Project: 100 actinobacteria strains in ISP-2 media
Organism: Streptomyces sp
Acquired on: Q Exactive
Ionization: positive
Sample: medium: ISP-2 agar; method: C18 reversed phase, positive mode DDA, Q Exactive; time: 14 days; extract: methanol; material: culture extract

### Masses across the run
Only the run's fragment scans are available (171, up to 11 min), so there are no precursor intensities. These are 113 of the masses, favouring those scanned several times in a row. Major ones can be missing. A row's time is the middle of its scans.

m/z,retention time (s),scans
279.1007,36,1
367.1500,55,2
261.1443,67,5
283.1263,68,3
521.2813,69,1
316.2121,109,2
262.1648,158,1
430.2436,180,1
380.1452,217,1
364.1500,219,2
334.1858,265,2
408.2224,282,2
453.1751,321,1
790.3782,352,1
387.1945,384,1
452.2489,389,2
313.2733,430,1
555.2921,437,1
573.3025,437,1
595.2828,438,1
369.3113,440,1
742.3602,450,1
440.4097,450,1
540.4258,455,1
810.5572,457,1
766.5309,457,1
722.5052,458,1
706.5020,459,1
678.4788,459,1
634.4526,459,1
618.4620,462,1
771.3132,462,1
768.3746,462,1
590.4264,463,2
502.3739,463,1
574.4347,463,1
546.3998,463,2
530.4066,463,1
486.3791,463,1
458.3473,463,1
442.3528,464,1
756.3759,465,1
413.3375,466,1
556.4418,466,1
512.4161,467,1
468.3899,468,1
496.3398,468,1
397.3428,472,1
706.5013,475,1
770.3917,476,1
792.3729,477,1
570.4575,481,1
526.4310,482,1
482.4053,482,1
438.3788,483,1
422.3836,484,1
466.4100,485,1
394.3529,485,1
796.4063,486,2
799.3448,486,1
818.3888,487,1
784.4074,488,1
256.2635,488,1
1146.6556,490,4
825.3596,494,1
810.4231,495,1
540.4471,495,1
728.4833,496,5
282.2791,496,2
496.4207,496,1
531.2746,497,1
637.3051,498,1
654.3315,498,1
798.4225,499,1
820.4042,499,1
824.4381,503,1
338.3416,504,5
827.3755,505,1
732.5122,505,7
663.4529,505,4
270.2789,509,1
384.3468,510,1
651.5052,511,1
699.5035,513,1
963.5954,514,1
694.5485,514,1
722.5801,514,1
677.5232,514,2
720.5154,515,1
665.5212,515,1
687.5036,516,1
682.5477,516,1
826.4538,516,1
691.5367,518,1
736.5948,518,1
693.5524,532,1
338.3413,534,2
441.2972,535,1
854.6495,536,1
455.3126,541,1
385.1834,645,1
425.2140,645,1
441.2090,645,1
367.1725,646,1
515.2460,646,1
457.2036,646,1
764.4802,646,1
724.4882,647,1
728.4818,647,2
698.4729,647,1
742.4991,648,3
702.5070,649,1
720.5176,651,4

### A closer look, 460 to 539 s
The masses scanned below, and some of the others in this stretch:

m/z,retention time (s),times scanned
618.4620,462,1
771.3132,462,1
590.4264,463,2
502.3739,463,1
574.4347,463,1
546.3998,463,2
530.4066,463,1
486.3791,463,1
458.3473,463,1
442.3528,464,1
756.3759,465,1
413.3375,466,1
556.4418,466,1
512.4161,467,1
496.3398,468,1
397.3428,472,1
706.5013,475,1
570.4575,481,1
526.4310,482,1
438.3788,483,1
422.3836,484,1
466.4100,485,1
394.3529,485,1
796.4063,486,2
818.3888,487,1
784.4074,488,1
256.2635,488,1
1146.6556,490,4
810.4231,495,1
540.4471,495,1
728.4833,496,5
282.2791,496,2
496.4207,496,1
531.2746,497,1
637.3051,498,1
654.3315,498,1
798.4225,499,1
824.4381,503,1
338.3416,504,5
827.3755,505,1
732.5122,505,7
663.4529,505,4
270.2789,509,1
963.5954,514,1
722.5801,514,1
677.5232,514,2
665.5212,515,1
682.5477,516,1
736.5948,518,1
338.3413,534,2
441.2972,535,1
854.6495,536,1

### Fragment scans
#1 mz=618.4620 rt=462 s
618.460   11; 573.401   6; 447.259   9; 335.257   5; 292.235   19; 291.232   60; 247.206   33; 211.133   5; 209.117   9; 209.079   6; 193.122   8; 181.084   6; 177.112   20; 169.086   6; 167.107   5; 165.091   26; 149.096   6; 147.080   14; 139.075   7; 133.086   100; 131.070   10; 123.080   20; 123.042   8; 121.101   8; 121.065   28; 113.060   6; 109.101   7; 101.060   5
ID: Small ions: 149.096 C10H13O+, 133.086 C6H13O3+, 131.070 C6H11O3+, 121.101 C9H13+, 121.065 C8H9O+, 113.060 C6H9O2+, 109.101 C8H13+. Possible markers: 133.086 (polyethylene glycol unit). No formula scored well. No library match.

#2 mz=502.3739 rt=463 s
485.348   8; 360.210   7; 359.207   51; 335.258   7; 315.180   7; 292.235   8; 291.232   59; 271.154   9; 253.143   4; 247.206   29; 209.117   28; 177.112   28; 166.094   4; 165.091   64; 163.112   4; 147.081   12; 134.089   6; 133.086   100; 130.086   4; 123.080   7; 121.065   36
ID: Tentatively CCCCCCCCCc1ccc(OCCOCCOCCOCCOCCOCCO)cc1 or a related isomer (C27H48O7, [M+NH4]+). (p = 0.51).
Peaks:
- m/z 121.065 C8H9O+
- m/z 123.080 C8H11O+
- m/z 147.081 C10H11O+
- m/z 163.112 C11H15O+
- m/z 165.091 C10H13O2+
- m/z 209.117 C12H17O3+
- m/z 247.206 C17H27O+
- m/z 253.143 C14H21O4+
- m/z 271.154 C14H23O5+
- m/z 315.180 C16H27O6+ loss of C11H25NO
- m/z 359.207 C18H31O7+ loss of C9H21N
- m/z 485.348 C27H49O7+ loss of NH3
Chance of each structure for C27H48O7 [M+NH4]+:
- 37% CCCCCCCCCc1ccc(OCCOCCOCCOCCOCCOCCO)cc1
- 29% CCCCCCC(C)(C)c1ccc(OCCOCCOCCOCCOCCOCCO)cc1
- 4% CCC(C)CCC(CC)c1ccc(OCCOCCOCCOCCOCCOCCO)cc1
- 30% other

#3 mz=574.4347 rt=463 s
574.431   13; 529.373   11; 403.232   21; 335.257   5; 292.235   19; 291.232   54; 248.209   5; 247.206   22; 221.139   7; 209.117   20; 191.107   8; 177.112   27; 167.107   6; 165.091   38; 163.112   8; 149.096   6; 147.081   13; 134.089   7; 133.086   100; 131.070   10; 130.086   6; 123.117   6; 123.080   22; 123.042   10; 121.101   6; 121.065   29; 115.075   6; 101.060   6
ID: Best ion formula, uncertain: C31H60NO8+. The call may need more than this one scan. (p = 0.62).
Peaks:
- m/z 101.060 C5H9O2+
- m/z 115.075 C6H11O2+
- m/z 121.065 C8H9O+
- m/z 121.101 C9H13+
- m/z 123.080 C8H11O+
- m/z 123.117 C9H15+
- m/z 131.070 C6H11O3+
- m/z 147.081 C10H11O+
- m/z 149.096 C10H13O+
- m/z 163.112 C11H15O+
- m/z 165.091 C10H13O2+
- m/z 167.107 C10H15O2+
- m/z 191.107 C12H15O2+
- m/z 209.117 C12H17O3+
- m/z 247.206 C17H27O+
- m/z 291.232 C19H31O2+
- m/z 403.232 C20H35O8+ loss of C11H25N
- m/z 529.373 C29H53O8+ loss of C2H7N
- m/z 574.431 precursor

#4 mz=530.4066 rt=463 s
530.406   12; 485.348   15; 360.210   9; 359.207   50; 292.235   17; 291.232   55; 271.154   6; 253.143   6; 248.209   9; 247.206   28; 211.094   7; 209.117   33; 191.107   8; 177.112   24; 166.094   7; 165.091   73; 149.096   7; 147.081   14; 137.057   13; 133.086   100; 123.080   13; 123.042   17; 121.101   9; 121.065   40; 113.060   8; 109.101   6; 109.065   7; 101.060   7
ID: Mass differences fit C2H7N to 485.348. Small ions: 149.096 C10H13O+, 133.086 C6H13O3+, 121.101 C9H13+, 121.065 C8H9O+, 113.060 C6H9O2+, 109.101 C8H13+, 109.065 C7H9O+. Possible markers: 133.086 (polyethylene glycol unit). Formula candidates: C29H56NO7+ 0.18. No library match.

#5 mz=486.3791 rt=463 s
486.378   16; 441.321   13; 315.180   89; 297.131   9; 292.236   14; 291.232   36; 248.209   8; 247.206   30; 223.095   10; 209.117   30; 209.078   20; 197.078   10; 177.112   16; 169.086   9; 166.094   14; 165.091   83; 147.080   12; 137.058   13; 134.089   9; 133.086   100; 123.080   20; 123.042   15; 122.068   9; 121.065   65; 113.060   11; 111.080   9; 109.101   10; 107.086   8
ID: Best ion formula, uncertain: C27H52NO6+. (p = 0.51).
Peaks:
- m/z 107.086 C8H11+
- m/z 109.101 C8H13+
- m/z 111.080 C7H11O+
- m/z 113.060 C6H9O2+
- m/z 121.065 C8H9O+
- m/z 123.080 C8H11O+
- m/z 147.080 C10H11O+
- m/z 165.091 C10H13O2+
- m/z 169.086 C9H13O3+
- m/z 209.117 C12H17O3+
- m/z 247.206 C17H27O+
- m/z 315.180 C16H27O6+ loss of C11H25N
- m/z 441.321 C25H45O6+ loss of C2H7N
- m/z 486.378 precursor

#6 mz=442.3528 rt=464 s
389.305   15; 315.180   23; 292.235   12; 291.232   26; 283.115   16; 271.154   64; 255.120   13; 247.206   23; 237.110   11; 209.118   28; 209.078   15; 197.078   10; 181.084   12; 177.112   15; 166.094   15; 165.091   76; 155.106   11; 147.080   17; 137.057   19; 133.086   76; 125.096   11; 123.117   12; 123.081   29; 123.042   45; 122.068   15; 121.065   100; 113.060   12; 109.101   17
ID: C25H48NO5+; most likely C25H44O5 as [M+NH4]+. No structure assigned. (p = 0.77).
Peaks:
- m/z 109.101 C8H13+
- m/z 113.060 C6H9O2+
- m/z 121.065 C8H9O+
- m/z 123.081 C8H11O+
- m/z 123.117 C9H15+
- m/z 125.096 C8H13O+
- m/z 147.080 C10H11O+
- m/z 155.106 C9H15O2+
- m/z 165.091 C10H13O2+
- m/z 209.118 C12H17O3+
- m/z 271.154 C14H23O5+ loss of C11H25N
- m/z 389.305 C25H41O3+ loss of 2 H2O + NH3

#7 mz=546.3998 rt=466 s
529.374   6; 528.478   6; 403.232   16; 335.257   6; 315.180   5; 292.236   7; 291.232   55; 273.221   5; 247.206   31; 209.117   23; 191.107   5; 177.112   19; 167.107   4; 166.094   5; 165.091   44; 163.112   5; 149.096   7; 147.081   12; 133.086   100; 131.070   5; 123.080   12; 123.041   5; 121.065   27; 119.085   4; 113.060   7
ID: Tentatively CCCCCCCCCc1ccc(OCCOCCOCCOCCOCCOCCOCCO)cc1 or a related isomer (C29H52O8, [M+NH4]+). (p = 0.51).
Peaks:
- m/z 113.060 C6H9O2+
- m/z 119.085 C9H11+
- m/z 121.065 C8H9O+
- m/z 123.080 C8H11O+
- m/z 131.070 C6H11O3+
- m/z 147.081 C10H11O+
- m/z 149.096 C10H13O+
- m/z 163.112 C11H15O+
- m/z 165.091 C10H13O2+
- m/z 167.107 C10H15O2+
- m/z 191.107 C12H15O2+
- m/z 209.117 C12H17O3+
- m/z 247.206 C17H27O+
- m/z 273.221 C19H29O+
- m/z 291.232 C19H31O2+
- m/z 315.180 C16H27O6+
- m/z 403.232 C20H35O8+ loss of C9H21N
- m/z 529.374 C29H53O8+ loss of NH3
Chance of each structure for C29H52O8 [M+NH4]+:
- 21% CCCCCCCCCc1ccc(OCCOCCOCCOCCOCCOCCOCCO)cc1
- 17% CCCCCCC(C)(C)c1ccc(OCCOCCOCCOCCOCCOCCOCCO)cc1
- 62% other

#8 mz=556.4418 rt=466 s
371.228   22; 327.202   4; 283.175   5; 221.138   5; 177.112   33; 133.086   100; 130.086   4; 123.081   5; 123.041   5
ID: Tentatively Octaethylene glycol monododecyl ether, CCCCCCCCCCCCOCCOCCOCCOCCOCCOCCOCCOCCO or a related isomer (C28H58O9, [M+NH4]+). (p = 0.67). Likely class: Organooxygen compounds.
Peaks:
- m/z 123.081 C8H11O+
- m/z 133.086 C6H13O3+
- m/z 177.112 C8H17O4+
- m/z 221.138 C10H21O5+
- m/z 283.175 C12H27O7+
- m/z 327.202 C14H31O8+
- m/z 371.228 C16H35O9+ loss of C12H27N

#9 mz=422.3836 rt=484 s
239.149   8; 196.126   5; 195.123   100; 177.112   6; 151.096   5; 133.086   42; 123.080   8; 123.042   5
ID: C23H52NO5+; most likely C23H48O5 as [M+NH4]+. No structure assigned. (p = 0.83).
Peaks:
- m/z 123.080 C8H11O+
- m/z 151.096 C6H15O4+
- m/z 195.123 C8H19O5+
Chance of each structure for C23H48O5 [M+NH4]+:
- 48% 2-[2-[2-(2-pentadecoxyethoxy)ethoxy]ethoxy]ethanol, CCCCCCCCCCCCCCCOCCOCCOCCOCCO
- 52% other

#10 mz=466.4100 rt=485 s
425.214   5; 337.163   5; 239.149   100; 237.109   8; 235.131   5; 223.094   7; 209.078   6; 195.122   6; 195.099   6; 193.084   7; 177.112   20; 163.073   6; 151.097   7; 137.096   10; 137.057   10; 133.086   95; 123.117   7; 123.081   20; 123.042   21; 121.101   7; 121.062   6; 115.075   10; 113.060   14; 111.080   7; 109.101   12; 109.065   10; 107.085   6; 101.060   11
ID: Best ion formula, uncertain: C25H56NO6+. (p = 0.57).
Peaks:
- m/z 101.060 C5H9O2+
- m/z 107.085 C8H11+
- m/z 109.065 C7H9O+
- m/z 109.101 C8H13+
- m/z 111.080 C7H11O+
- m/z 113.060 C6H9O2+
- m/z 115.075 C6H11O2+
- m/z 121.101 C9H13+
- m/z 123.081 C8H11O+
- m/z 123.117 C9H15+
- m/z 137.096 C9H13O+
- m/z 151.097 C6H15O4+
- m/z 195.122 C8H19O5+
- m/z 239.149 C10H23O6+
Chance of each structure for C25H52O6 [M+NH4]+:
- 22% CCCCCCCCCCCCCCCOCCOCCOCCOCCOCCO
- 3% CCCCCCCCCCCCCC(C)OCCOCCOCCOCCOCCO (in silico)
- 75% other

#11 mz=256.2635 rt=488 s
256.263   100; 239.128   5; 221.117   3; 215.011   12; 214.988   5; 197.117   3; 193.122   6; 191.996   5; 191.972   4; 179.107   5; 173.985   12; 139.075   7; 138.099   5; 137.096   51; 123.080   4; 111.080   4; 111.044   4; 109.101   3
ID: Best ion formula, uncertain: C16H34NO+. The call may need more than this one scan.

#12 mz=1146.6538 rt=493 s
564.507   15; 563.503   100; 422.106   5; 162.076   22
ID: The ion is C68H92NO14+. Another ion of the same compound would help confirm this. Much of the strong signal is not assigned to this ion.

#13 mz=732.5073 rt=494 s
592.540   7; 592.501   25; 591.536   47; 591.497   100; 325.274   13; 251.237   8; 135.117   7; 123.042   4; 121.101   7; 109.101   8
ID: Small ions: 135.117 C10H15+, 121.101 C9H13+, 109.101 C8H13+. No formula scored well. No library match.

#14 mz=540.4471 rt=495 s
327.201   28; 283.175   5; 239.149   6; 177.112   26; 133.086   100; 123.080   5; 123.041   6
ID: Tentatively CCCCCCCCCCCCCCOCCOCCOCCOCCOCCOCCOCCO or a related isomer (C28H58O8, [M+NH4]+). (p = 0.50). Likely class: Organooxygen compounds.
Peaks:
- m/z 123.080 C8H11O+
- m/z 239.149 C10H23O6+
- m/z 283.175 C12H27O7+
- m/z 327.201 C14H31O8+

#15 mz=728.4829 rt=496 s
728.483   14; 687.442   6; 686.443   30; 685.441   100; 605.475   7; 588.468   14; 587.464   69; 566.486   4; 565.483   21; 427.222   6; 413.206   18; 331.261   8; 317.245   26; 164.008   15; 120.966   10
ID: Tentatively the lipid PE 32:1;O (C37H72NO9P, [M+Na]+). (p = 0.76).
Peaks:
- m/z 164.008 C2H8NNaO4P+
- m/z 317.245 C19H34NaO2+
- m/z 331.261 C20H36NaO2+
- m/z 413.206 C19H35NaO6P+
- m/z 427.222 C20H37NaO6P+
- m/z 587.464 C35H64NaO5+ loss of C2H8NO4P
- m/z 605.475 C35H66NaO6+ loss of C2H6NO3P
- m/z 685.441 C35H67NaO9P+ loss of C2H5N
- m/z 728.483 precursor

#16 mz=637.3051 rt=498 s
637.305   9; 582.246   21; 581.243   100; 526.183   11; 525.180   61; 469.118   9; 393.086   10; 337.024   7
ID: Best ion formula, uncertain: C33H51O8P2+. (p = 0.58).
Peaks:
- m/z 337.024 C11H15O8P2+
- m/z 393.086 C15H23O8P2+
- m/z 469.118 C21H27O8P2+ loss of C12H24
- m/z 525.180 C25H35O8P2+ loss of C8H16
- m/z 581.243 C29H43O8P2+ loss of C4H8
- m/z 637.305 precursor
Chance of each structure for C33H50O8P2 [M+H]+:
- 47% CC(C)(C)c1ccc(OP2(=O)OCC3(CO2)COP(=O)(Oc2ccc(C(C)(C)C)cc2C(C)(C)C)OC3)c(C(C)(C)C)c1
- 53% other

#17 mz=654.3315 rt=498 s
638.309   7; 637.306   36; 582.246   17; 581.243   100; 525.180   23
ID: Best ion formula, uncertain: C33H54NO8P2+. The call may need more than this one scan. (p = 0.67).
Peaks:
- m/z 525.180 C25H35O8P2+ loss of C8H19N
- m/z 581.243 C29H43O8P2+ loss of C4H11N
- m/z 637.306 C33H51O8P2+ loss of NH3
Chance of each structure for C33H50O8P2 [M+NH4]+:
- 34% CC(C)(C)c1ccc(OP2(=O)OCC3(CO2)COP(=O)(Oc2ccc(C(C)(C)C)cc2C(C)(C)C)OC3)c(C(C)(C)C)c1
- 66% other

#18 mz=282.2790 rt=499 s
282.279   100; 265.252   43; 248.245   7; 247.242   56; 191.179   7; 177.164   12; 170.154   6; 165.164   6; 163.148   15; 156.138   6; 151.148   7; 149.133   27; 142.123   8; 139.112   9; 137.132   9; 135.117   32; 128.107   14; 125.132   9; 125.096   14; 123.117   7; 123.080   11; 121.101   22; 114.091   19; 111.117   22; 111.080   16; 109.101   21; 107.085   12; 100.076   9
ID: Tentatively the lipid FA 18:1 amide (C18H35NO, [M+H]+). (p = 0.52).
Peaks:
- m/z 100.076 C5H10NO+ loss of C13H26
- m/z 107.085 C8H11+
- m/z 109.101 C8H13+ loss of C10H23NO
- m/z 111.080 C7H11O+ loss of C11H25N
- m/z 111.117 C8H15+ loss of C10H21NO
- m/z 114.091 C6H12NO+ loss of C12H24
- m/z 121.101 C9H13+
- m/z 123.080 C8H11O+
- m/z 123.117 C9H15+ loss of C9H21NO
- m/z 125.096 C8H13O+ loss of C10H23N
- m/z 125.132 C9H17+ loss of C9H19NO
- m/z 128.107 C7H14NO+ loss of C11H22
- m/z 135.117 C10H15+
- m/z 137.132 C10H17+ loss of C8H19NO
- m/z 139.112 C9H15O+ loss of C9H21N
- m/z 142.123 C8H16NO+ loss of C10H20
- m/z 149.133 C11H17+
- m/z 151.148 C11H19+ loss of C7H17NO
- m/z 156.138 C9H18NO+ loss of C9H18
- m/z 165.164 C12H21+ loss of C6H15NO
- m/z 170.154 C10H20NO+ loss of C8H16
- m/z 247.242 C18H31+ loss of H2O + NH3
- m/z 265.252 C18H33O+ loss of NH3
- m/z 282.279 precursor

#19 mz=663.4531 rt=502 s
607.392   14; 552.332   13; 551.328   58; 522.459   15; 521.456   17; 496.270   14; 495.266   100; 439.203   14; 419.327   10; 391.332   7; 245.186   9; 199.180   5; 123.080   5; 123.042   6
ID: [M+H]+ of C42H63O4P, probably Tris(2,4-di-tert-butylphenyl)phosphate, CC(C)(C)c1ccc(OP(=O)(Oc2ccc(C(C)(C)C)cc2C(C)(C)C)Oc2ccc(C(C)(C)C)cc2C(C)(C)C)c(C(C)(C)C)c1. (p = 0.74).
Peaks:
- m/z 123.080 C8H11O+
- m/z 391.332 C22H48O3P+
- m/z 419.327 C23H48O4P+
- m/z 439.203 C26H32O4P+
- m/z 495.266 C30H40O4P+ loss of C12H24
- m/z 551.328 C34H48O4P+ loss of C8H16
- m/z 607.392 C38H56O4P+ loss of C4H8
Chance of each structure for C42H63O4P [M+H]+:
- 74% Tris(2,4-di-tert-butylphenyl)phosphate, CC(C)(C)c1ccc(OP(=O)(Oc2ccc(C(C)(C)C)cc2C(C)(C)C)Oc2ccc(C(C)(C)C)cc2C(C)(C)C)c(C(C)(C)C)c1
- 4% tris(3,5-ditert-butylphenyl) phosphate, CC(C)(C)c1cc(OP(=O)(Oc2cc(C(C)(C)C)cc(C(C)(C)C)c2)Oc2cc(C(C)(C)C)cc(C(C)(C)C)c2)cc(C(C)(C)C)c1
- 22% other

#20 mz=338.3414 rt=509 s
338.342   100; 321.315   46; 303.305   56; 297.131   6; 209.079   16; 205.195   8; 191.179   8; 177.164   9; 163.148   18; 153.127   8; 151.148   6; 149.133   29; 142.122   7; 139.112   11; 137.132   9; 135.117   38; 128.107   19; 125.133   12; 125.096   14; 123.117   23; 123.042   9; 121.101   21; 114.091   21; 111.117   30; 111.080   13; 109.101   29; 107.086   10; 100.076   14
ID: Tentative: FA 22:1 amide (C22H43NO, [M+H]+). Compound class: fatty acid amide.
Peaks:
- m/z 109.101 C8H13+
- m/z 111.117 C8H15+
- m/z 114.091 C6H12NO+
- m/z 121.101 C9H13+
- m/z 123.117 C9H15+
- m/z 125.133 C9H17+
- m/z 128.107 C7H14NO+
- m/z 135.117 C10H15+
- m/z 137.132 C10H17+
- m/z 139.112 C9H15O+ loss of C13H29N
- m/z 142.122 C8H16NO+ loss of C14H28
- m/z 149.133 C11H17+
- m/z 151.148 C11H19+ loss of C11H25NO
- m/z 153.127 C10H17O+ loss of C12H27N
- m/z 163.148 C12H19+
- m/z 177.164 C13H21+
- m/z 303.305 C22H39+ loss of H2O + NH3
- m/z 321.315 C22H41O+ loss of NH3
- m/z 338.342 precursor

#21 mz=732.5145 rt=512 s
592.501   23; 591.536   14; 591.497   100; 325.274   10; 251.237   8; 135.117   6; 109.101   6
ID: C39H75NO9P+ fits the precursor's mass; [M+H]+ of C39H74NO9P. Structure not assigned.
Peaks:
- m/z 109.101 C8H13+
- m/z 135.117 C10H15+
- m/z 251.237 C17H31O+
- m/z 325.274 C20H37O3+
- m/z 591.497 C37H67O5+ loss of C2H8NO4P
- m/z 591.536 C38H71O4+ loss of CH4NO5P

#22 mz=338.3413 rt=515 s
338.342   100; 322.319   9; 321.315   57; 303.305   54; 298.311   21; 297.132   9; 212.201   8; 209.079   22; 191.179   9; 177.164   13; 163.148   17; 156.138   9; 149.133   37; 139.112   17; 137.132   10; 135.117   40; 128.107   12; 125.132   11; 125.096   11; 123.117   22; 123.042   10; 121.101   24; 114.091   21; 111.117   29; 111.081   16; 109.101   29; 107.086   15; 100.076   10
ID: C22H43NO, [M+H]+: FA 22:1 amide or an isomer (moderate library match).
Peaks:
- m/z 109.101 C8H13+
- m/z 111.117 C8H15+
- m/z 114.091 C6H12NO+
- m/z 121.101 C9H13+
- m/z 123.117 C9H15+
- m/z 125.132 C9H17+
- m/z 128.107 C7H14NO+
- m/z 135.117 C10H15+
- m/z 137.132 C10H17+
- m/z 139.112 C9H15O+ loss of C13H29N
- m/z 149.133 C11H17+
- m/z 156.138 C9H18NO+ loss of C13H26
- m/z 163.148 C12H19+
- m/z 177.164 C13H21+
- m/z 212.201 C13H26NO+ loss of C9H18
- m/z 303.305 C22H39+ loss of H2O + NH3
- m/z 321.315 C22H41O+ loss of NH3
- m/z 338.342 precursor

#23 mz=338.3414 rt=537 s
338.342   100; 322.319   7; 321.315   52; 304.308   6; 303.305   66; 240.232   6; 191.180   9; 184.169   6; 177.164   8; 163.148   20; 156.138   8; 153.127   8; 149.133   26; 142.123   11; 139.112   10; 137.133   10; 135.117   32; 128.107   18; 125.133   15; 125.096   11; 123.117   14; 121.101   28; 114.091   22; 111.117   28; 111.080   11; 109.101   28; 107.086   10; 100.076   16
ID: FA 22:1 amide, C22H43NO, [M+H]+ (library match).
Peaks:
- m/z 109.101 C8H13+
- m/z 111.117 C8H15+
- m/z 114.091 C6H12NO+
- m/z 121.101 C9H13+
- m/z 123.117 C9H15+
- m/z 125.133 C9H17+
- m/z 128.107 C7H14NO+
- m/z 135.117 C10H15+
- m/z 137.133 C10H17+
- m/z 139.112 C9H15O+ loss of C13H29N
- m/z 142.123 C8H16NO+ loss of C14H28
- m/z 149.133 C11H17+
- m/z 153.127 C10H17O+ loss of C12H27N
- m/z 156.138 C9H18NO+ loss of C13H26
- m/z 163.148 C12H19+
- m/z 177.164 C13H21+
- m/z 184.169 C11H22NO+ loss of C11H22
- m/z 240.232 C15H30NO+ loss of C7H14
- m/z 303.305 C22H39+ loss of H2O + NH3
- m/z 321.315 C22H41O+ loss of NH3
- m/z 338.342 precursor

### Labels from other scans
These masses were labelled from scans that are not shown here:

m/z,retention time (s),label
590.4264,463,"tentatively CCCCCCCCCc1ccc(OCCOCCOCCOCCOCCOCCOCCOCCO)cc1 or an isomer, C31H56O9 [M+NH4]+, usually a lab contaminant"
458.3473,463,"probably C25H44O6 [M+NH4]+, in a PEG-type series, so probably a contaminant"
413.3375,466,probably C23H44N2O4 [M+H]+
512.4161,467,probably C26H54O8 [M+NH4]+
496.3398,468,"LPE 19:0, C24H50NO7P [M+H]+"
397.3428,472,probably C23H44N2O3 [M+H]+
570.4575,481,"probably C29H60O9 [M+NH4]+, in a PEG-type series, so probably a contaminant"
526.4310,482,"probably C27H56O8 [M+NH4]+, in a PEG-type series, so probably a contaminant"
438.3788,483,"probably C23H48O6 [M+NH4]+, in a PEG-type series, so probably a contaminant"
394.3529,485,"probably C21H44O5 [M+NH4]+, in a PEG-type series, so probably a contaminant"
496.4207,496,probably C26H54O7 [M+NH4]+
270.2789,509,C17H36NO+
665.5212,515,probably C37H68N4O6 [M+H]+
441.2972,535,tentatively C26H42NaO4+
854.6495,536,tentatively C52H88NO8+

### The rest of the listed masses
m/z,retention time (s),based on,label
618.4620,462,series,"likely a PEG-type polymer or detergent, one of a series 44.026 Da apart in neutral mass"
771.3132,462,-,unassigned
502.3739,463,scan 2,"tentatively CCCCCCCCCc1ccc(OCCOCCOCCOCCOCCOCCO)cc1 or an isomer, C27H48O7 [M+NH4]+, usually a lab contaminant"
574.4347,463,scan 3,"tentatively C31H60NO8+, in a PEG-type series, so probably a contaminant"
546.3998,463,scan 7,"tentatively CCCCCCCCCc1ccc(OCCOCCOCCOCCOCCOCCOCCO)cc1 or an isomer, C29H52O8 [M+NH4]+, usually a lab contaminant"
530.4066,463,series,"likely a PEG-type polymer or detergent, one of a series 44.026 Da apart in neutral mass"
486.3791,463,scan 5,"tentatively C27H52NO6+, in a PEG-type series, so probably a contaminant"
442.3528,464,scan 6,"probably C25H44O5 [M+NH4]+, in a PEG-type series, so probably a contaminant"
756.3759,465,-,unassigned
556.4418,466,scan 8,"tentatively Octaethylene glycol monododecyl ether or an isomer, C28H58O9 [M+NH4]+, usually a lab contaminant"
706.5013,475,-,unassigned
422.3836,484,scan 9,probably C23H48O5 [M+NH4]+
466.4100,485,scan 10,tentatively C25H56NO6+
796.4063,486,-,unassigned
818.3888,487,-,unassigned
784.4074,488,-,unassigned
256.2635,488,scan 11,tentatively C16H34NO+
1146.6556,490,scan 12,probably C68H92NO14+ (the spectrum may be mixed)
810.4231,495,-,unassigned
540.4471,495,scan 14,"tentatively CCCCCCCCCCCCCCOCCOCCOCCOCCOCCOCCOCCO or an isomer, C28H58O8 [M+NH4]+, usually a lab contaminant"
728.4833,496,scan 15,"tentatively PE 32:1;O, C37H72NO9P [M+Na]+"
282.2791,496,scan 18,"tentatively FA 18:1 amide, C18H35NO [M+H]+, usually a lab contaminant"
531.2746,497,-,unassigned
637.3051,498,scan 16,tentatively C33H51O8P2+
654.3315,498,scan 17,tentatively C33H54NO8P2+
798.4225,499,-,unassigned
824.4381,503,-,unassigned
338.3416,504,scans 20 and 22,"tentatively FA 22:1 amide or an isomer, C22H43NO [M+H]+, usually a lab contaminant"
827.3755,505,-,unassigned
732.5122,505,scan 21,probably C39H74NO9P [M+H]+
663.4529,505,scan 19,"likely Tris(2,4-di-tert-butylphenyl)phosphate, C42H63O4P [M+H]+, usually a lab contaminant"
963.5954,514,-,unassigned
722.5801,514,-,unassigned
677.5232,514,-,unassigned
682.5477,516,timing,probably [M+NH4]+ of the molecule that gives 665.5212 (C37H68N4O6)
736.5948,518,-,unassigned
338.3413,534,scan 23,"putatively FA 22:1 amide, C22H43NO [M+H]+, usually a lab contaminant"

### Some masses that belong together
- At 515 s, 2 masses probably come from one molecule, C37H68N4O6: 665.5212 [M+H]+ and 682.5477 [M+NH4]+.